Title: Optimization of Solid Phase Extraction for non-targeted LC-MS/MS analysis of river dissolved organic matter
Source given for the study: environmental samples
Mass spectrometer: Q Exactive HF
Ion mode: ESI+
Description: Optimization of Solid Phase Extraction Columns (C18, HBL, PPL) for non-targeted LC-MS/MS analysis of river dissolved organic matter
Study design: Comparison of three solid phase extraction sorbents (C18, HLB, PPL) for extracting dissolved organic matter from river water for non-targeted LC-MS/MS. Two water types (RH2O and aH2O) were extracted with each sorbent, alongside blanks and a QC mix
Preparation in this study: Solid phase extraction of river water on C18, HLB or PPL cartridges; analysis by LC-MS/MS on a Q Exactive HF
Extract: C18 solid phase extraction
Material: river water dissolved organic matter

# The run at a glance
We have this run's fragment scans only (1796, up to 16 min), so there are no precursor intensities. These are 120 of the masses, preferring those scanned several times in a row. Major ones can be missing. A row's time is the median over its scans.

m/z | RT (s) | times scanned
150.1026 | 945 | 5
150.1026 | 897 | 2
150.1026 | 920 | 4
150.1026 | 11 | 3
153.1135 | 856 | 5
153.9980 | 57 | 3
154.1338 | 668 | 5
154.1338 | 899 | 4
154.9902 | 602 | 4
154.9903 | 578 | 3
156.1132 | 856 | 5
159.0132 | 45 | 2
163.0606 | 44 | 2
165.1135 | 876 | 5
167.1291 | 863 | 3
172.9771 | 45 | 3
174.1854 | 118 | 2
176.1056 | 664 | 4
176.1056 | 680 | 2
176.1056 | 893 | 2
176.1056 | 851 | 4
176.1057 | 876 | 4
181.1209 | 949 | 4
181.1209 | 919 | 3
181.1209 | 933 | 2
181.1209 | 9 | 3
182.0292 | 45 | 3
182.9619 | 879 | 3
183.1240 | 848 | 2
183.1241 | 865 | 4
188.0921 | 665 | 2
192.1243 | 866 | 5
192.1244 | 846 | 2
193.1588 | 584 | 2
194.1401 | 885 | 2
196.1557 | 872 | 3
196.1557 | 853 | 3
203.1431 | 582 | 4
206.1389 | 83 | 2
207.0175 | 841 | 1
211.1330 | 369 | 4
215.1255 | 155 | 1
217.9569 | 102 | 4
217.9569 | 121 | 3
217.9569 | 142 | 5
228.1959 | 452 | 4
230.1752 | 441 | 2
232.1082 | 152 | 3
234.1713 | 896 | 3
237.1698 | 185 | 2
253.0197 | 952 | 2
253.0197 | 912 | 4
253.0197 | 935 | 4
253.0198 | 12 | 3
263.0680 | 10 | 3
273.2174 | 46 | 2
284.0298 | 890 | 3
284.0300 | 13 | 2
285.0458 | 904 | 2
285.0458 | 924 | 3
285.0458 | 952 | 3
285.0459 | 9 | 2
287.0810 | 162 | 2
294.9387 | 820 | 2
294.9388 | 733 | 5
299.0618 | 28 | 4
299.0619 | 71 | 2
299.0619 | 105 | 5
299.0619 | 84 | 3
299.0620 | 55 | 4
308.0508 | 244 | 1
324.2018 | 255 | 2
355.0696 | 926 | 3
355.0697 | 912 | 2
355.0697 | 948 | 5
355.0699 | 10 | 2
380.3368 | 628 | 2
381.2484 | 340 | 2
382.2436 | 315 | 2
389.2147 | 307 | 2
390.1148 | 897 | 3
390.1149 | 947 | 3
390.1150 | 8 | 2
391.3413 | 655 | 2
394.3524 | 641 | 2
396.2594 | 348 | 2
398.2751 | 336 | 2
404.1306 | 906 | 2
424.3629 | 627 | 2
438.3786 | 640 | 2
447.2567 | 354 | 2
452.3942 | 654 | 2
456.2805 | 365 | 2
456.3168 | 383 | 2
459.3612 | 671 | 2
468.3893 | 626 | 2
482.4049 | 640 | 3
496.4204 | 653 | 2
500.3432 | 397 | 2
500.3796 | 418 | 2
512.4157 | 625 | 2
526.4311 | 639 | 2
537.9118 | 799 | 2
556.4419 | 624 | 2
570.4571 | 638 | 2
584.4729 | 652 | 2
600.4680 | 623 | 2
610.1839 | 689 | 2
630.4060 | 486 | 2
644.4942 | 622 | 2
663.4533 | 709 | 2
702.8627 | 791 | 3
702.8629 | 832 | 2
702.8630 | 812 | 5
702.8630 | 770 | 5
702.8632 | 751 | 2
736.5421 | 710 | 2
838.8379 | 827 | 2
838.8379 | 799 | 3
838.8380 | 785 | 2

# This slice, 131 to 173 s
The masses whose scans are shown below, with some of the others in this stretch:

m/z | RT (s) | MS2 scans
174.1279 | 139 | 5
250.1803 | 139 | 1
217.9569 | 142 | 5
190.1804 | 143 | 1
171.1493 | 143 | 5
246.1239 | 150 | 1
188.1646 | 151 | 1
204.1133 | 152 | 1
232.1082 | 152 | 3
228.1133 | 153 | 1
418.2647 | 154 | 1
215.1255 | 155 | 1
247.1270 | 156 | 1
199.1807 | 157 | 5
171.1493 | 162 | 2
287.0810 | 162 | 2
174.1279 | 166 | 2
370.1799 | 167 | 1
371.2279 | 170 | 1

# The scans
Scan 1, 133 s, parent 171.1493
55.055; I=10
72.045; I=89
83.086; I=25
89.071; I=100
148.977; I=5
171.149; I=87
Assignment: Fragments: 89.071 C3H9N2O+, 83.086 C6H11+, 72.045 C3H6NO+, 55.055 C4H7+. Likely formula C9H18N2O ([M+H]+, ion C9H19N2O+).
Structure candidates for C9H18N2O [M+H]+, most likely first:
  3-Cyclohexyl-1,1-dimethylurea, CN(C)C(=O)NC1CCCCC1, p=0.24
  other, p=0.76

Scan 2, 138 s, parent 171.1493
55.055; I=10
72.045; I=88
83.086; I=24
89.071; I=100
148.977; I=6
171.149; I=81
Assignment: Likely formula C9H18N2O ([M+H]+, ion C9H19N2O+).
Structure candidates for C9H18N2O [M+H]+, most likely first:
  3-Cyclohexyl-1,1-dimethylurea, CN(C)C(=O)NC1CCCCC1, p=0.24
  other, p=0.76

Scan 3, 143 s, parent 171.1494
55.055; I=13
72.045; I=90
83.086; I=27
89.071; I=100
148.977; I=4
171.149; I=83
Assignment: Peaks explained: 89.071 C3H9N2O+, 83.086 C6H11+, 72.045 C3H6NO+, 55.055 C4H7+. Likely formula C9H18N2O ([M+H]+, ion C9H19N2O+).
Structure candidates for C9H18N2O [M+H]+, most likely first:
  3-Cyclohexyl-1,1-dimethylurea, CN(C)C(=O)NC1CCCCC1, p=0.24
  other, p=0.76

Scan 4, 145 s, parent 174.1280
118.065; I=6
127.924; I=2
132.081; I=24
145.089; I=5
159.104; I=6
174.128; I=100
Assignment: Peaks explained: 132.081 C9H10N+, 118.065 C8H8N+. Likely formula C12H15N ([M+H]+, ion C12H16N+).
Structure candidates for C12H15N [M+H]+, most likely first:
  2,2,4-Trimethyl-1,2-dihydroquinoline, CC1=CC(C)(C)Nc2ccccc21, p=0.48
  other, p=0.52

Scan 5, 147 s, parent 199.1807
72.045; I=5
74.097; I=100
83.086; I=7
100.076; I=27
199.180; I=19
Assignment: Likely formula C11H22N2O ([M+H]+, ion C11H23N2O+).
Structure candidates for C11H22N2O [M+H]+, most likely first:
  3-cyclohexyl-1,1-diethylurea, CCN(CC)C(=O)NC1CCCCC1, p=0.20
  other, p=0.80

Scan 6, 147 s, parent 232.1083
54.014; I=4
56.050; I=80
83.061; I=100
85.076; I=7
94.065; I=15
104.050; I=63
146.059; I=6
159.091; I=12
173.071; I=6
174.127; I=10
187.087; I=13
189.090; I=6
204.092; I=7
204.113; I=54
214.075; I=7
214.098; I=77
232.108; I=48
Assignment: Putatively 4-Formylaminoantipyrine (C12H13N3O2, [M+H]+): Cc1c(NC=O)c(=O)n(-c2ccccc2)n1C Regioisomers cannot be ruled out by MS2.

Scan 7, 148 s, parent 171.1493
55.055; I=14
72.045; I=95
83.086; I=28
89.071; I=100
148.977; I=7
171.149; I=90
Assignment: Likely formula C9H18N2O ([M+H]+, ion C9H19N2O+).
Structure candidates for C9H18N2O [M+H]+, most likely first:
  3-Cyclohexyl-1,1-dimethylurea, CN(C)C(=O)NC1CCCCC1, p=0.24
  other, p=0.76

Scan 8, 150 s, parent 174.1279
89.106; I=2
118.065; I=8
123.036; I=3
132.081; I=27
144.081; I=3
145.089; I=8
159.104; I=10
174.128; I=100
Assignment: 2,2,4-Trimethyl-1,2-dihydroquinoline, C12H15N, [M+H]+, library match (level 2). SMILES CC1=CC(C)(C)Nc2ccccc21 Regioisomers cannot be ruled out by MS2.

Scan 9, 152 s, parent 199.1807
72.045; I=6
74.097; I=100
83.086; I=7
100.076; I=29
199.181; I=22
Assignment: Likely formula C11H22N2O ([M+H]+, ion C11H23N2O+).
Structure candidates for C11H22N2O [M+H]+, most likely first:
  3-cyclohexyl-1,1-diethylurea, CCN(CC)C(=O)NC1CCCCC1, p=0.20
  other, p=0.80

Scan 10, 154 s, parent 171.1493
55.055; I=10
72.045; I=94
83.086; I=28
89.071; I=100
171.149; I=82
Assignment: Fragments: 89.071 C3H9N2O+, 72.045 C3H6NO+. Likely formula C9H18N2O ([M+H]+, ion C9H19N2O+).
Structure candidates for C9H18N2O [M+H]+, most likely first:
  3-Cyclohexyl-1,1-dimethylurea, CN(C)C(=O)NC1CCCCC1, p=0.24
  other, p=0.76

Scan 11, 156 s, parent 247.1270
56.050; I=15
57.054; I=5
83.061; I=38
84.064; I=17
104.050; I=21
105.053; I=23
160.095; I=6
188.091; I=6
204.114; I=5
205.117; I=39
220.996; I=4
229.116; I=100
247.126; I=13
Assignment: Ion formula C13H16N3O2+; adduct and structure open. What was isolated is the M+1 isotope of that ion.

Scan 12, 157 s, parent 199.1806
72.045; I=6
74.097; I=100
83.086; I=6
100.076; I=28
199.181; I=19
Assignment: Assigned ions: 100.076 C5H10NO+, 74.097 C4H12N+. Likely formula C11H22N2O ([M+H]+, ion C11H23N2O+).
Structure candidates for C11H22N2O [M+H]+, most likely first:
  3-cyclohexyl-1,1-diethylurea, CCN(CC)C(=O)NC1CCCCC1, p=0.20
  other, p=0.80

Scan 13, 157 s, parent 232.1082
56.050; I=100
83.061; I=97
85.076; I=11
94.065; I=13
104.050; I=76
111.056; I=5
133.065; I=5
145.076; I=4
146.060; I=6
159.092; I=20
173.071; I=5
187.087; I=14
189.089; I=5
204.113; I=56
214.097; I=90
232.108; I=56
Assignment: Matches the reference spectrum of 4-Formylaminoantipyrine. Formula C12H13N3O2, ion [M+H]+, structure Cc1c(NC=O)c(=O)n(-c2ccccc2)n1C. Regioisomers cannot be ruled out by MS2.

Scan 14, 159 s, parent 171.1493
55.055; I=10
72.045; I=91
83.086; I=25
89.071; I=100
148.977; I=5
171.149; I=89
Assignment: Likely formula C9H18N2O ([M+H]+, ion C9H19N2O+).
Structure candidates for C9H18N2O [M+H]+, most likely first:
  3-Cyclohexyl-1,1-dimethylurea, CN(C)C(=O)NC1CCCCC1, p=0.24
  other, p=0.76

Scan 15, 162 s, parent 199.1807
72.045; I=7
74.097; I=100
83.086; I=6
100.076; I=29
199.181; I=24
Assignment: Likely formula C11H22N2O ([M+H]+, ion C11H23N2O+).
Structure candidates for C11H22N2O [M+H]+, most likely first:
  3-cyclohexyl-1,1-diethylurea, CCN(CC)C(=O)NC1CCCCC1, p=0.20
  other, p=0.80

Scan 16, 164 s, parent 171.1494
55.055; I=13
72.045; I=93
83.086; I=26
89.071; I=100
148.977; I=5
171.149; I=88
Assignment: Assigned product ions: 89.071 C3H9N2O+, 83.086 C6H11+, 72.045 C3H6NO+, 55.055 C4H7+. Likely formula C9H18N2O ([M+H]+, ion C9H19N2O+).
Structure candidates for C9H18N2O [M+H]+, most likely first:
  3-Cyclohexyl-1,1-dimethylurea, CN(C)C(=O)NC1CCCCC1, p=0.24
  other, p=0.76

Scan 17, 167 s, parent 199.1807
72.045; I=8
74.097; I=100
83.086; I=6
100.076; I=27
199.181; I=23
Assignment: Likely formula C11H22N2O ([M+H]+, ion C11H23N2O+).
Structure candidates for C11H22N2O [M+H]+, most likely first:
  3-cyclohexyl-1,1-diethylurea, CCN(CC)C(=O)NC1CCCCC1, p=0.20
  other, p=0.80

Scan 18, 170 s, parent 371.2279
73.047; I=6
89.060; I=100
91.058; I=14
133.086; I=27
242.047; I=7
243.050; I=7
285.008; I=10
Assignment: Tentatively Octaethylene glycol, OCCOCCOCCOCCOCCOCCOCCOCCO (C16H34O9, [M+H]+). Another ion of the same compound would help confirm this.

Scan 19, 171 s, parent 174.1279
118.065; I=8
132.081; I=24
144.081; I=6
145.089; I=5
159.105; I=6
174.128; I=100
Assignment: 2,2,4-Trimethyl-1,2-dihydroquinoline, C12H15N, [M+H]+, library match (level 2). SMILES CC1=CC(C)(C)Nc2ccccc21

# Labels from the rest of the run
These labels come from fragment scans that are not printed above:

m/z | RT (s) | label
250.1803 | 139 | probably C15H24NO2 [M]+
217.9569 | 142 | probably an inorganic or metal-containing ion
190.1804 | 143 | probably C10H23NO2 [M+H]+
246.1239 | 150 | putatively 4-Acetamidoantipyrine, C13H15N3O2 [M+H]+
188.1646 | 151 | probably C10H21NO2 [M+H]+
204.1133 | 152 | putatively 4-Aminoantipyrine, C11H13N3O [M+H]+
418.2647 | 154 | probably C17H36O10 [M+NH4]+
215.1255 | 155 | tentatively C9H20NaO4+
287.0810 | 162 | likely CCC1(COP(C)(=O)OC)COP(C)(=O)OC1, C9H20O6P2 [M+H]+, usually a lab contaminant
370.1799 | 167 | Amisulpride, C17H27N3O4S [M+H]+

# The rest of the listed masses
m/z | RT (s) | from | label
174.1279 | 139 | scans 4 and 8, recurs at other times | putatively 2,2,4-Trimethyl-1,2-dihydroquinoline, C12H15N [M+H]+, usually a lab contaminant (perhaps background, or a peak's tail)
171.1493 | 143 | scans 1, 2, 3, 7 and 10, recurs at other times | probably C9H18N2O [M+H]+ (perhaps background, or a peak's tail)
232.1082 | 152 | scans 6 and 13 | putatively 4-Formylaminoantipyrine, C12H13N3O2 [M+H]+
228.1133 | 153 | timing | probably [M+H-H2O]+ of the molecule that gives 246.1239 (putatively 4-Acetamidoantipyrine)
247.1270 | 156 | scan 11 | perhaps an isotope peak of C13H16N3O2+
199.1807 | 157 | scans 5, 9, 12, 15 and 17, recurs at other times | probably C11H22N2O [M+H]+ (perhaps background, or a peak's tail)
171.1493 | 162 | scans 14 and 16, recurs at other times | probably C9H18N2O [M+H]+ (perhaps background, or a peak's tail)
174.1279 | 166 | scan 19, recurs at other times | putatively 2,2,4-Trimethyl-1,2-dihydroquinoline, C12H15N [M+H]+, usually a lab contaminant (perhaps background, or a peak's tail)
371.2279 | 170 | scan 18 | tentatively Octaethylene glycol, C16H34O9 [M+H]+, usually a lab contaminant

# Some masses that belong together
- At 150 s, 2 masses probably come from one molecule, putatively 4-Acetamidoantipyrine (C13H15N3O2): 246.1239 [M+H]+ and 228.1133 [M+H-H2O]+.